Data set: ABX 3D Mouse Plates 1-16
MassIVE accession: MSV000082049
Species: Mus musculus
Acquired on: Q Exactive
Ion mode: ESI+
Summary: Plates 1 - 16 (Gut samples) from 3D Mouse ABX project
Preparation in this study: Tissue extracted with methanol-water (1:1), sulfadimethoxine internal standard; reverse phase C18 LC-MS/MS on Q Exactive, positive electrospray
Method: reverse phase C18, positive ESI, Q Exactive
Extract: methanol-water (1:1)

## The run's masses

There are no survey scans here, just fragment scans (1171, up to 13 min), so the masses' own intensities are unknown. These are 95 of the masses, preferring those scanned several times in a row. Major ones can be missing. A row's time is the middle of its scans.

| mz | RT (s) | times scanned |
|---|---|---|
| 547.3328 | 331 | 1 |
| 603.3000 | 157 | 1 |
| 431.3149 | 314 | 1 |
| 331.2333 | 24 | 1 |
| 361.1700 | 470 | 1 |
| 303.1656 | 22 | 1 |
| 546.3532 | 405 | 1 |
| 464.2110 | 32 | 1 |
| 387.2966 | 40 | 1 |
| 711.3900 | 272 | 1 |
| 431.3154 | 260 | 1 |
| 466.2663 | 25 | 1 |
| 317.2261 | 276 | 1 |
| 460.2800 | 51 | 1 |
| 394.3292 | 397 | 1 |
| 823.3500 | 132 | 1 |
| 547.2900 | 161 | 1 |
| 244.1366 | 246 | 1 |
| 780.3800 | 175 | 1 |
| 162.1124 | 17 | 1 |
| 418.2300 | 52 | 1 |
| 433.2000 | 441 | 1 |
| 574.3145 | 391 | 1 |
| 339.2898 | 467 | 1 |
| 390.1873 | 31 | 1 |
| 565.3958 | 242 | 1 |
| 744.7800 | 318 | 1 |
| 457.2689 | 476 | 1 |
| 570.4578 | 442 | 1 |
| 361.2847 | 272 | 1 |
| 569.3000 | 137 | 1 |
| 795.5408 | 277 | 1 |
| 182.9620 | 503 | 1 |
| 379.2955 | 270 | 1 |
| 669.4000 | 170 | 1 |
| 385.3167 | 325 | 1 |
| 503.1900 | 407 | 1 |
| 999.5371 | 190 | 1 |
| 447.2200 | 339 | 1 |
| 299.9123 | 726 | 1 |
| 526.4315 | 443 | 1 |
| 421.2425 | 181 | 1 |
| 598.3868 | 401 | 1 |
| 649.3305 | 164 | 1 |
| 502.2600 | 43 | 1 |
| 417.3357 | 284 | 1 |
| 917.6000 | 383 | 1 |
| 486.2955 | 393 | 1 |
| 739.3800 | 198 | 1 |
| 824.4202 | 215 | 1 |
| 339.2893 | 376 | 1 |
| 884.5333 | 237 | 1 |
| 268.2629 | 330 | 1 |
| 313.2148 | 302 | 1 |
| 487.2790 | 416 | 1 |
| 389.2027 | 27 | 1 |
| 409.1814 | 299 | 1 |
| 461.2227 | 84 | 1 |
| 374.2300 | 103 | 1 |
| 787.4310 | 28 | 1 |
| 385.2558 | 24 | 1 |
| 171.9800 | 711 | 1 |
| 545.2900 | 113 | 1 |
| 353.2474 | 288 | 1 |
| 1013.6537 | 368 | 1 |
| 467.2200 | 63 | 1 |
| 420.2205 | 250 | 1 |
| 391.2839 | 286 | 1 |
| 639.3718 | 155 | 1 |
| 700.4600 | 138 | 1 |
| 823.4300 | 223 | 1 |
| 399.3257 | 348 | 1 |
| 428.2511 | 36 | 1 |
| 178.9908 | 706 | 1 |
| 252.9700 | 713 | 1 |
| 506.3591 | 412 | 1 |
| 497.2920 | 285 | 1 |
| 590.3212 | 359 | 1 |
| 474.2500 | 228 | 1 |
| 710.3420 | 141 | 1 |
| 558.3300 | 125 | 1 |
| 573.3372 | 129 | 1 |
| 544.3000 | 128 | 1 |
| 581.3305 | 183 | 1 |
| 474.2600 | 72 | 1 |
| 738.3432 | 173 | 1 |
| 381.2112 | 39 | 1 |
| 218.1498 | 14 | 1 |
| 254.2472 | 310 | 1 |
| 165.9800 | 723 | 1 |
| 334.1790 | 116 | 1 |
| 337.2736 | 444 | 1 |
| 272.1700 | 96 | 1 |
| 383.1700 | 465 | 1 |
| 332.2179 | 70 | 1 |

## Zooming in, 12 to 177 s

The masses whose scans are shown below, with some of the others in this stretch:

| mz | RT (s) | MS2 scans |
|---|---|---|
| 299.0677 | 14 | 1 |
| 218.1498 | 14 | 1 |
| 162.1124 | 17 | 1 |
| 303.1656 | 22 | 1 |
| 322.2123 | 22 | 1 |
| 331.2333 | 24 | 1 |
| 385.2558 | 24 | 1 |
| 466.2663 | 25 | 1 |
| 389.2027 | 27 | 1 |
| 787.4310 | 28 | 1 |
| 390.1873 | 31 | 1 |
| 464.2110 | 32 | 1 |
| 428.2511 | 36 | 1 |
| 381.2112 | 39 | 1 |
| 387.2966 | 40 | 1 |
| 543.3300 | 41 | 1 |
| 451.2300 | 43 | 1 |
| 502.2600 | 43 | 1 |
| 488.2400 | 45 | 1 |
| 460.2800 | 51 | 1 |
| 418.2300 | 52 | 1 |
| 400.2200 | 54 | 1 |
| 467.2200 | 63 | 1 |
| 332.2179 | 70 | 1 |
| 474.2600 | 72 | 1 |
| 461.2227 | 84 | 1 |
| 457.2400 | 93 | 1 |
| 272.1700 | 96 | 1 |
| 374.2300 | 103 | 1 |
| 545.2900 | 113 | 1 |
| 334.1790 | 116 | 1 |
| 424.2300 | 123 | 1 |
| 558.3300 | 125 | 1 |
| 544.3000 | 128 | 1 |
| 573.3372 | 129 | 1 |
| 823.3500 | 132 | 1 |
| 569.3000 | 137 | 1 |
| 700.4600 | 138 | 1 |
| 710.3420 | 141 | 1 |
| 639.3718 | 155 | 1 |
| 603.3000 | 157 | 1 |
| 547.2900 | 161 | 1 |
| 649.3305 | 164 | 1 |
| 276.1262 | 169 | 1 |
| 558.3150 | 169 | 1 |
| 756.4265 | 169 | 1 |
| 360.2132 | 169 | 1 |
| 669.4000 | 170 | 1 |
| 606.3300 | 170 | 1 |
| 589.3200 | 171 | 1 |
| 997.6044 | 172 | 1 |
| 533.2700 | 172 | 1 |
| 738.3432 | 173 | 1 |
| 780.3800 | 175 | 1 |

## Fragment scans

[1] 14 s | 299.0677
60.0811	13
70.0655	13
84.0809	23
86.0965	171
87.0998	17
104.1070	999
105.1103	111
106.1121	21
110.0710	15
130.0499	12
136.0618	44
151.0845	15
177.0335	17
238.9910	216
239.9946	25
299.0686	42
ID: By mass alone: 86.0965 C5H12N+.

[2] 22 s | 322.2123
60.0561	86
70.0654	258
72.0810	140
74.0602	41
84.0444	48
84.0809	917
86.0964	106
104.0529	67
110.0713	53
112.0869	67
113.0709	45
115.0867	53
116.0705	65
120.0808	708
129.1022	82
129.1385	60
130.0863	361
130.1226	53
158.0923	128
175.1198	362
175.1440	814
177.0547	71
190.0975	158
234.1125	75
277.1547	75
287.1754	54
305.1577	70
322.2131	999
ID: Ion C17H28N3O3+, likely [M+H]+ of C17H27N3O3; structure open. Confidence 0.75.
Annotated peaks:
70.0654 = C4H8N+
72.0810 = C4H10N+
74.0602 = C3H8NO+
84.0444 = C4H6NO+
84.0809 = C5H10N+
86.0964 = C5H12N+
110.0713 = C5H8N3+
112.0869 = C5H10N3+
113.0709 = C5H9N2O+
115.0867 = C5H11N2O+
116.0705 = C5H10NO2+
120.0808 = C8H10N+
129.1385 = C7H17N2+
130.0863 = C6H12NO2+
130.1226 = C7H16NO+
158.0923 = C6H12N3O2+
175.1440 = C8H19N2O2+
177.0547 = C10H9O3+
190.0975 = C10H12N3O+
234.1125 = C13H16NO3+ (C4H12N2 lost)
277.1547 = C15H21N2O3+ (C2H7N lost)
287.1754 = C17H23N2O2+ (H2O + NH3 lost)
322.2131 = precursor

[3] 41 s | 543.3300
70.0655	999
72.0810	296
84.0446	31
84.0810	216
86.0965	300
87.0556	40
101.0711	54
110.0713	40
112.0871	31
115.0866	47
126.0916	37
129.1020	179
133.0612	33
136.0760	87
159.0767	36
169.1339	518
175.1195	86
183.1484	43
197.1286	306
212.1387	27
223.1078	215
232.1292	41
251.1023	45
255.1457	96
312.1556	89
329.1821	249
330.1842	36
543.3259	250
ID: By mass alone: 169.1339 C9H17N2O+, 136.0760 C8H10NO+, 101.0711 C4H9N2O+, 86.0965 C5H12N+, 84.0810 C5H10N+, 72.0810 C4H10N+, 70.0655 C4H8N+.

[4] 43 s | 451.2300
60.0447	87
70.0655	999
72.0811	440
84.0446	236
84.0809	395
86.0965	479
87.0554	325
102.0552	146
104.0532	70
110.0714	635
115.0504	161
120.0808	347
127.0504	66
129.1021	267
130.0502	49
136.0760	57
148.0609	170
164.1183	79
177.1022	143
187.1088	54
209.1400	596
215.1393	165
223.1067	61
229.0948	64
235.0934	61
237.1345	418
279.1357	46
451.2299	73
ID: Best ion formula, uncertain: C20H31N6O6+. Another ion of the same compound would help confirm this. Confidence 0.87.
Annotated peaks:
60.0447 = C2H6NO+
70.0655 = C4H8N+
72.0811 = C4H10N+
84.0446 = C4H6NO+
84.0809 = C5H10N+
86.0965 = C5H12N+
87.0554 = C3H7N2O+
102.0552 = C4H8NO2+
110.0714 = C5H8N3+
115.0504 = C4H7N2O2+
120.0808 = C8H10N+
127.0504 = C5H7N2O2+
130.0502 = C5H8NO3+
136.0760 = C8H10NO+
164.1183 = C9H14N3+
177.1022 = C10H13N2O+
187.1088 = C8H15N2O3+
209.1400 = C10H17N4O+
215.1393 = C10H19N2O3+
451.2299 = precursor

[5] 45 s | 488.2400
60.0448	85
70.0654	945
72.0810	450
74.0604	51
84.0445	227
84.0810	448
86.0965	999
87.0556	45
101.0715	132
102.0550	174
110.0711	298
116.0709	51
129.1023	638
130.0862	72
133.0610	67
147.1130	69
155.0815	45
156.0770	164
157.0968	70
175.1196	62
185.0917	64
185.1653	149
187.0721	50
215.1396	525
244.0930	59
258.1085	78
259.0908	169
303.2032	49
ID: By mass alone: 156.0770 C6H10N3O2+, 147.1130 C6H15N2O2+, 130.0862 C6H12NO2+, 116.0709 C5H10NO2+, 110.0711 C5H8N3+, 102.0550 C4H8NO2+, 101.0715 C4H9N2O+, 86.0965 C5H12N+, 84.0810 C5H10N+, 84.0445 C4H6NO+, 74.0604 C3H8NO+, 72.0810 C4H10N+, 70.0654 C4H8N+, 60.0448 C2H6NO+.

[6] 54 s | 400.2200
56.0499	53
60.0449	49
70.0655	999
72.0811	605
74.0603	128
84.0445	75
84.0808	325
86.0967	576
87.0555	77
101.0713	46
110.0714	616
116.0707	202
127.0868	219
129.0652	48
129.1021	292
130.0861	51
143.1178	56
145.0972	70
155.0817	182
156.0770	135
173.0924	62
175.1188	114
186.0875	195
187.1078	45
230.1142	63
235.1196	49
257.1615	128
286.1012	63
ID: Ion C17H30N5O6+, likely [M+H]+ of C17H29N5O6; structure open. Confidence 0.89.
Annotated peaks:
56.0499 = C3H6N+
60.0449 = C2H6NO+
70.0655 = C4H8N+
72.0811 = C4H10N+
74.0603 = C3H8NO+
84.0445 = C4H6NO+
84.0808 = C5H10N+
86.0967 = C5H12N+
87.0555 = C3H7N2O+
101.0713 = C4H9N2O+
110.0714 = C5H8N3+
116.0707 = C5H10NO2+
127.0868 = C6H11N2O+
129.0652 = C5H9N2O2+
130.0861 = C6H12NO2+
143.1178 = C7H15N2O+
145.0972 = C6H13N2O2+
155.0817 = C7H11N2O2+
156.0770 = C6H10N3O2+
173.0924 = C7H13N2O3+
175.1188 = C6H15N4O2+
186.0875 = C7H12N3O3+
187.1078 = C8H15N2O3+
230.1142 = C9H16N3O4+
235.1196 = C11H15N4O2+
257.1615 = C11H21N4O3+

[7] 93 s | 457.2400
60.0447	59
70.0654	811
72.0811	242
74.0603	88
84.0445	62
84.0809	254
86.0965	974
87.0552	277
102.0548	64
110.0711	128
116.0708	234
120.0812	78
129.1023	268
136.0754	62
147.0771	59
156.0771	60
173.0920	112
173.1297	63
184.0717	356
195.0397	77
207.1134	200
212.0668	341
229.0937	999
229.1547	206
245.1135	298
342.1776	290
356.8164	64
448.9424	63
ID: By mass alone: 173.0920 C7H13N2O3+, 156.0771 C6H10N3O2+, 120.0812 C8H10N+, 116.0708 C5H10NO2+, 110.0711 C5H8N3+, 102.0548 C4H8NO2+, 87.0552 C3H7N2O+, 86.0965 C5H12N+, 84.0809 C5H10N+, 84.0445 C4H6NO+, 74.0603 C3H8NO+, 72.0811 C4H10N+, 70.0654 C4H8N+, 60.0447 C2H6NO+. Formula candidates: C19H33N6O7+, score 0.25.

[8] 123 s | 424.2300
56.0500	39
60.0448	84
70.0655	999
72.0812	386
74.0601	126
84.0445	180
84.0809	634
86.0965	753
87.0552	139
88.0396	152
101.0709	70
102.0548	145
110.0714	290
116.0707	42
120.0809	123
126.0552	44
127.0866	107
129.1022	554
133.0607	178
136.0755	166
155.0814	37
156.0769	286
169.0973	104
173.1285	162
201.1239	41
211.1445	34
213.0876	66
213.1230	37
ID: By mass alone: 173.1285 C8H17N2O2+, 169.0973 C8H13N2O2+, 156.0769 C6H10N3O2+, 127.0866 C6H11N2O+, 120.0809 C8H10N+, 110.0714 C5H8N3+, 102.0548 C4H8NO2+, 101.0709 C4H9N2O+, 88.0396 C3H6NO2+, 87.0552 C3H7N2O+, 86.0965 C5H12N+, 84.0809 C5H10N+, 84.0445 C4H6NO+, 74.0601 C3H8NO+, 72.0812 C4H10N+, 70.0655 C4H8N+, 60.0448 C2H6NO+.

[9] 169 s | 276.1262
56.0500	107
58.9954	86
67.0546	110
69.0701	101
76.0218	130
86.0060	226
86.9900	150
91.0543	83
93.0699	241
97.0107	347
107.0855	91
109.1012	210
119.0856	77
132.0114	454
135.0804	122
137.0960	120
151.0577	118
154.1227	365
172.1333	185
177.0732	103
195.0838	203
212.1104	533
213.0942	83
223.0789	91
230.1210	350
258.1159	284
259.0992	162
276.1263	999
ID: Tentatively 2-(7-carboxyheptyl)-1,3-thiazolidine-4-carboxylic acid, O=C(O)CCCCCCCC1NC(C(=O)O)CS1 (C12H21NO4S, [M+H]+). Confidence 0.68.
Annotated peaks:
56.0500 = C3H6N+
58.9954 = C2H3S+
67.0546 = C5H7+
69.0701 = C5H9+
76.0218 = C2H6NS+
86.0060 = C3H4NS+
86.9900 = C3H3OS+
91.0543 = C7H7+
93.0699 = C7H9+
97.0107 = C5H5S+
107.0855 = C8H11+
109.1012 = C8H13+
119.0856 = C9H11+
132.0114 = C4H6NO2S+
135.0804 = C9H11O+
137.0960 = C9H13O+
151.0577 = C9H11S+
154.1227 = C9H16NO+
172.1333 = C9H18NO2+
177.0732 = C11H13S+
195.0838 = C11H15OS+
212.1104 = C11H18NOS+ (CH2O2 + H2O lost)
213.0942 = C11H17O2S+ (CH5NO2 lost)
223.0789 = C12H15O2S+ (2 H2O + NH3 lost)
230.1210 = C11H20NO2S+ (CH2O2 lost)
258.1159 = C12H20NO3S+ (H2O lost)
259.0992 = C12H19O4S+ (NH3 lost)
276.1263 = precursor
Possible structures for C12H21NO4S [M+H]+ (probability):
2-(7-carboxyheptyl)-1,3-thiazolidine-4-carboxylic acid, O=C(O)CCCCCCCC1NC(C(=O)O)CS1 0.68
none of these 0.32

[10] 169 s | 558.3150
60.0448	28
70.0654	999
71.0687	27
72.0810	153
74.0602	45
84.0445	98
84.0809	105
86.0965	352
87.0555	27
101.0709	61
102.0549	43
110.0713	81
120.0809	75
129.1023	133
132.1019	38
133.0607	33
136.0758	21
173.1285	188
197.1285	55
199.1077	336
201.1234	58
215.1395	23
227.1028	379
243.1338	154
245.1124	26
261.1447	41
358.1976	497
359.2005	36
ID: Ion C25H44N5O9+, likely [M+H]+ of C25H43N5O9; structure open. Confidence 0.80.
Annotated peaks:
70.0654 = C4H8N+
72.0810 = C4H10N+
74.0602 = C3H8NO+
84.0445 = C4H6NO+
84.0809 = C5H10N+
86.0965 = C5H12N+
101.0709 = C4H9N2O+
102.0549 = C4H8NO2+
110.0713 = C5H8N3+
120.0809 = C8H10N+
173.1285 = C8H17N2O2+
197.1285 = C10H17N2O2+
199.1077 = C9H15N2O3+
201.1234 = C9H17N2O3+
227.1028 = C10H15N2O4+
243.1338 = C11H19N2O4+
261.1447 = C11H21N2O5+
358.1976 = C16H28N3O6+

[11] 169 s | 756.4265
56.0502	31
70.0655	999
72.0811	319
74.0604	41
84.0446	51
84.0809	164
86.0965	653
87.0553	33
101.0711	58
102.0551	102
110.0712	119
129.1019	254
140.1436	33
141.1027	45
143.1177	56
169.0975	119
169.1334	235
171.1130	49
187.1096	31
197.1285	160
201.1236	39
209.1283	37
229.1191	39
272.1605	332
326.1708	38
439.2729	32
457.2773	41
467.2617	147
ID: By mass alone: 169.0975 C8H13N2O2+, 110.0712 C5H8N3+, 102.0551 C4H8NO2+, 101.0711 C4H9N2O+, 86.0965 C5H12N+, 84.0809 C5H10N+, 84.0446 C4H6NO+, 72.0811 C4H10N+, 70.0655 C4H8N+. Formula candidates: C37H62N3O13+, score 0.16.

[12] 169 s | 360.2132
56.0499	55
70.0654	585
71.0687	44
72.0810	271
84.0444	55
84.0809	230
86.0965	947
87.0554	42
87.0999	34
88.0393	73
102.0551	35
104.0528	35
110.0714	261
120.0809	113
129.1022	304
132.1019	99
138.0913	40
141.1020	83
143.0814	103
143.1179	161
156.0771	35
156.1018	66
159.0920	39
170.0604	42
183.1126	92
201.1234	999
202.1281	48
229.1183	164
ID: Ion C16H30N3O6+, likely [M+H]+ of C16H29N3O6; structure open. Confidence 0.95.
Annotated peaks:
56.0499 = C3H6N+
70.0654 = C4H8N+
72.0810 = C4H10N+
84.0444 = C4H6NO+
84.0809 = C5H10N+
86.0965 = C5H12N+
87.0554 = C3H7N2O+
88.0393 = C3H6NO2+
110.0714 = C5H8N3+
120.0809 = C8H10N+
132.1019 = C6H14NO2+
138.0913 = C8H12NO+
141.1020 = C7H13N2O+
143.0814 = C6H11N2O2+
143.1179 = C7H15N2O+
156.1018 = C8H14NO2+
170.0604 = C11H8NO+
183.1126 = C9H15N2O2+
201.1234 = C9H17N2O3+
229.1183 = C10H17N2O4+
Possible structures for C16H29N3O6 [M+H]+ (probability):
Ile-Asp-Ile, CCC(C)C(N)C(=O)NC(CC(=O)O)C(=O)NC(C(=O)O)C(C)CC 0.11
Leu-Asp-Leu, CC(C)CC(N)C(=O)NC(CC(=O)O)C(=O)NC(CC(C)C)C(=O)O 0.08
Leu-Asp-Ile, CCC(C)C(NC(=O)C(CC(=O)O)NC(=O)C(N)CC(C)C)C(=O)O 0.07
Ile-Asp-Leu, CCC(C)C(N)C(=O)NC(CC(=O)O)C(=O)NC(CC(C)C)C(=O)O 0.06
none of these 0.68

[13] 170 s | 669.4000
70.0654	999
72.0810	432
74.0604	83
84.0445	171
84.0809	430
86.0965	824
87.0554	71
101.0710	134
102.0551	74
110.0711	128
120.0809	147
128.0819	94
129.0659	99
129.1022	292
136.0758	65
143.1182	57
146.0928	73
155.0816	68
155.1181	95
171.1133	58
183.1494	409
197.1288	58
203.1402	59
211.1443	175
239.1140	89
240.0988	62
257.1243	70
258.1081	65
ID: By mass alone: 171.1133 C8H15N2O2+, 155.1181 C8H15N2O+, 155.0816 C7H11N2O2+, 143.1182 C7H15N2O+, 136.0758 C8H10NO+, 129.0659 C5H9N2O2+, 128.0819 C5H10N3O+, 120.0809 C8H10N+, 110.0711 C5H8N3+, 102.0551 C4H8NO2+, 101.0710 C4H9N2O+, 87.0554 C3H7N2O+, 86.0965 C5H12N+, 84.0809 C5H10N+, 84.0445 C4H6NO+, 74.0604 C3H8NO+, 72.0810 C4H10N+, 70.0654 C4H8N+.

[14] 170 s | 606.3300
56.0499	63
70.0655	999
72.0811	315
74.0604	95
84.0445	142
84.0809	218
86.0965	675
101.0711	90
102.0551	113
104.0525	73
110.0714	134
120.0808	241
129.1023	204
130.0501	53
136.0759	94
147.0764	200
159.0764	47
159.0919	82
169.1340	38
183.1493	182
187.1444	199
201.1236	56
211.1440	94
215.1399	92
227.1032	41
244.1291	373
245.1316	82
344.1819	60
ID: By mass alone: 159.0919 C10H11N2+, 147.0764 C5H11N2O3+, 136.0759 C8H10NO+, 130.0501 C5H8NO3+, 120.0808 C8H10N+, 110.0714 C5H8N3+, 102.0551 C4H8NO2+, 101.0711 C4H9N2O+, 86.0965 C5H12N+, 84.0809 C5H10N+, 84.0445 C4H6NO+, 74.0604 C3H8NO+, 72.0811 C4H10N+, 70.0655 C4H8N+, 56.0499 C3H6N+.

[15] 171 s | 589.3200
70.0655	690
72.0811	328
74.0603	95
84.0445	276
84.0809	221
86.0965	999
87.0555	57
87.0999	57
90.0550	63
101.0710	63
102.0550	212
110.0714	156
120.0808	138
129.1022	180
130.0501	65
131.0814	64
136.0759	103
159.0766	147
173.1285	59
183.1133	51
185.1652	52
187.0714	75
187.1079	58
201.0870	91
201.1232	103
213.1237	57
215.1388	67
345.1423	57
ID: By mass alone: 173.1285 C8H17N2O2+, 159.0766 C6H11N2O3+, 136.0759 C8H10NO+, 131.0814 C5H11N2O2+, 130.0501 C5H8NO3+, 120.0808 C8H10N+, 110.0714 C5H8N3+, 102.0550 C4H8NO2+, 101.0710 C4H9N2O+, 90.0550 C3H8NO2+, 87.0555 C3H7N2O+, 86.0965 C5H12N+, 84.0809 C5H10N+, 84.0445 C4H6NO+, 74.0603 C3H8NO+, 72.0811 C4H10N+, 70.0655 C4H8N+. Formula candidates: C25H45N6O10+, score 0.09.

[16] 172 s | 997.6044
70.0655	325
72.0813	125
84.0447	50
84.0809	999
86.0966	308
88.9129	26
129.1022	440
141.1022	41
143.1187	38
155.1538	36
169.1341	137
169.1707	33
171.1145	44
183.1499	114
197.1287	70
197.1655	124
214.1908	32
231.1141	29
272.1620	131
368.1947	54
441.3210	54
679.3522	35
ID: Best ion formula, uncertain: C45H81N12O13+. Confidence 0.57.
Annotated peaks:
70.0655 = C4H8N+
72.0813 = C4H10N+
84.0447 = C4H6NO+
84.0809 = C5H10N+
86.0966 = C5H12N+
141.1022 = C7H13N2O+
169.1341 = C9H17N2O+
183.1499 = C10H19N2O+
197.1287 = C10H17N2O2+
197.1655 = C11H21N2O+
272.1620 = C13H18N7+

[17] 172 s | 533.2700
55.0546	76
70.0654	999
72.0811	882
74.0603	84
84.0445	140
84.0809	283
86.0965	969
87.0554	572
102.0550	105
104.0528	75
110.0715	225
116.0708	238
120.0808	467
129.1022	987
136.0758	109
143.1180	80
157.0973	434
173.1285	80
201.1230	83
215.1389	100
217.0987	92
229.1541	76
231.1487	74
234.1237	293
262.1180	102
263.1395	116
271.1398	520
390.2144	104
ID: [M+H]+ of C25H36N6O7; a weak lead is CC(C)C(NC(=O)CN)C(=O)NC(CC(N)=O)C(=O)NC(Cc1ccccc1)C(=O)N1CCCC1C(=O)O or something close to it. Confidence 0.56.
Annotated peaks:
55.0546 = C4H7+
70.0654 = C4H8N+
72.0811 = C4H10N+
74.0603 = C3H8NO+
84.0445 = C4H6NO+
84.0809 = C5H10N+
86.0965 = C5H12N+
87.0554 = C3H7N2O+
102.0550 = C4H8NO2+
110.0715 = C5H8N3+
116.0708 = C5H10NO2+
120.0808 = C8H10N+
136.0758 = C8H10NO+
143.1180 = C7H15N2O+
157.0973 = C7H13N2O2+
173.1285 = C8H17N2O2+
201.1230 = C9H17N2O3+
215.1389 = C10H19N2O3+
229.1541 = C11H21N2O3+
231.1487 = C14H19N2O+
234.1237 = C12H16N3O2+
262.1180 = C13H16N3O3+
263.1395 = C14H19N2O3+
271.1398 = C11H19N4O4+
390.2144 = C19H28N5O4+

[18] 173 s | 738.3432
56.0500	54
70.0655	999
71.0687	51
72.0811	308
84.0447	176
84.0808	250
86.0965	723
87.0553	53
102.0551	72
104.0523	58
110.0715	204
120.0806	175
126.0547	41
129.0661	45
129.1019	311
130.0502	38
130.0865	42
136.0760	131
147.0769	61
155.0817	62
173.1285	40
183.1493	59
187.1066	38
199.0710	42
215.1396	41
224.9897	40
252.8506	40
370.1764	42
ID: Best ion formula, uncertain: C34H49N7NaO10+. Another ion of the same compound would help confirm this. Confidence 0.80.
Annotated peaks:
56.0500 = C3H6N+
70.0655 = C4H8N+
72.0811 = C4H10N+
84.0447 = C4H6NO+
84.0808 = C5H10N+
86.0965 = C5H12N+
87.0553 = C3H7N2O+
102.0551 = C4H8NO2+
110.0715 = C5H8N3+
120.0806 = C8H10N+
126.0547 = C6H8NO2+
129.0661 = C5H9N2O2+
130.0865 = C6H12NO2+
136.0760 = C8H10NO+
147.0769 = C5H11N2O3+
155.0817 = C7H11N2O2+
173.1285 = C8H17N2O2+
183.1493 = C10H19N2O+
215.1396 = C10H19N2O3+

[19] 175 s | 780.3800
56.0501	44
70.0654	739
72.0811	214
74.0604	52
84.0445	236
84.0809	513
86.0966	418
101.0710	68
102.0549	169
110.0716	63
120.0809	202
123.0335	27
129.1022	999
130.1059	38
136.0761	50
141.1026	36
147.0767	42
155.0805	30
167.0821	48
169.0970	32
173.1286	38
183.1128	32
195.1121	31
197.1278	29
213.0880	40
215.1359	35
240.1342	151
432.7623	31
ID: By mass alone: 120.0809 C8H10N+, 110.0716 C5H8N3+, 102.0549 C4H8NO2+, 101.0710 C4H9N2O+, 86.0966 C5H12N+, 84.0809 C5H10N+, 84.0445 C4H6NO+, 74.0604 C3H8NO+, 72.0811 C4H10N+, 70.0654 C4H8N+.

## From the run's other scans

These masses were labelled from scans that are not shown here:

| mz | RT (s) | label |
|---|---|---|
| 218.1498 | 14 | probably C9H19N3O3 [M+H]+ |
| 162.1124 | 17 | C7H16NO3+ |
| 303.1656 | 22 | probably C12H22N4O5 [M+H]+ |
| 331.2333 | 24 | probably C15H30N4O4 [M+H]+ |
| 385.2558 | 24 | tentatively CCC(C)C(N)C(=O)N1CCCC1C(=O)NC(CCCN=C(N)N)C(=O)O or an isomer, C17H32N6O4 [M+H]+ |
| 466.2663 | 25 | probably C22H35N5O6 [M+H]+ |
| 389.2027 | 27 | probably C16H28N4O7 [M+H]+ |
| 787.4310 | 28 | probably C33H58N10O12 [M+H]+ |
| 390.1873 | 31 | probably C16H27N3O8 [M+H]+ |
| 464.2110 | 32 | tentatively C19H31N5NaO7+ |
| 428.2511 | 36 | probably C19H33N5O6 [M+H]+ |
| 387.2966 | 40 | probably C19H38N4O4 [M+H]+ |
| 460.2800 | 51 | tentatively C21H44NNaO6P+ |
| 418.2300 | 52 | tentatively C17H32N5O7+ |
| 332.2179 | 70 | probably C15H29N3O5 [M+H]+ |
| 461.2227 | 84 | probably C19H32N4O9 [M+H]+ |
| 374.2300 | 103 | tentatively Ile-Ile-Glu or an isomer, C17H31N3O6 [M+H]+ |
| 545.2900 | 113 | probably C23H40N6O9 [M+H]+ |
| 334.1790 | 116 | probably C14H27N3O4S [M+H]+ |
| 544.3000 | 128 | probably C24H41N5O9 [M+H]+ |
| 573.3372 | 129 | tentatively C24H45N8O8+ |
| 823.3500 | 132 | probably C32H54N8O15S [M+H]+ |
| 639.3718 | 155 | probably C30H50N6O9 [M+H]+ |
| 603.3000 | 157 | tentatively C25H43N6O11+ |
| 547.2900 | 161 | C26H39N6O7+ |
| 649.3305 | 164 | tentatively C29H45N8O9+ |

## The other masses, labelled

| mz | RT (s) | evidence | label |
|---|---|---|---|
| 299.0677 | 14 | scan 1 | unassigned |
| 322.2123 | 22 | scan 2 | probably C17H27N3O3 [M+H]+ |
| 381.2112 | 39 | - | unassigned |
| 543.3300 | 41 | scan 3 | unassigned |
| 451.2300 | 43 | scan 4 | tentatively C20H31N6O6+ |
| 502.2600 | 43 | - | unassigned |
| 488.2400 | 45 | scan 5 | unassigned |
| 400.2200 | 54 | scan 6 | probably C17H29N5O6 [M+H]+ |
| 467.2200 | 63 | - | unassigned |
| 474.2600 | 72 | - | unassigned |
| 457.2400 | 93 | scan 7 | unassigned |
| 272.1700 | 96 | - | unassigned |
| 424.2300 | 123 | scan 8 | unassigned |
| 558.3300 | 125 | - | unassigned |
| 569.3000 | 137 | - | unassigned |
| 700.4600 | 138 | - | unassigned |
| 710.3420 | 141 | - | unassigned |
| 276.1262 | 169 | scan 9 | tentatively 2-(7-carboxyheptyl)-1,3-thiazolidine-4-carboxylic acid, C12H21NO4S [M+H]+ |
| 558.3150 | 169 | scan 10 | probably C25H43N5O9 [M+H]+ |
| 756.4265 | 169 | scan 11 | unassigned |
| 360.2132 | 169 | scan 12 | probably C16H29N3O6 [M+H]+ |
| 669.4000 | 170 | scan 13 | unassigned |
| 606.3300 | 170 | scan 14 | unassigned |
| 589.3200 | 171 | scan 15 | unassigned |
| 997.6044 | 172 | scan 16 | tentatively C45H81N12O13+ |
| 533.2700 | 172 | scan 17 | tentatively CC(C)C(NC(=O)CN)C(=O)NC(CC(N)=O)C(=O)NC(Cc1ccccc1)C(=O)N1CCCC1C(=O)O or an isomer, C25H36N6O7 [M+H]+ |
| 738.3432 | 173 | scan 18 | tentatively C34H49N7NaO10+ |
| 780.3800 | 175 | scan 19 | unassigned |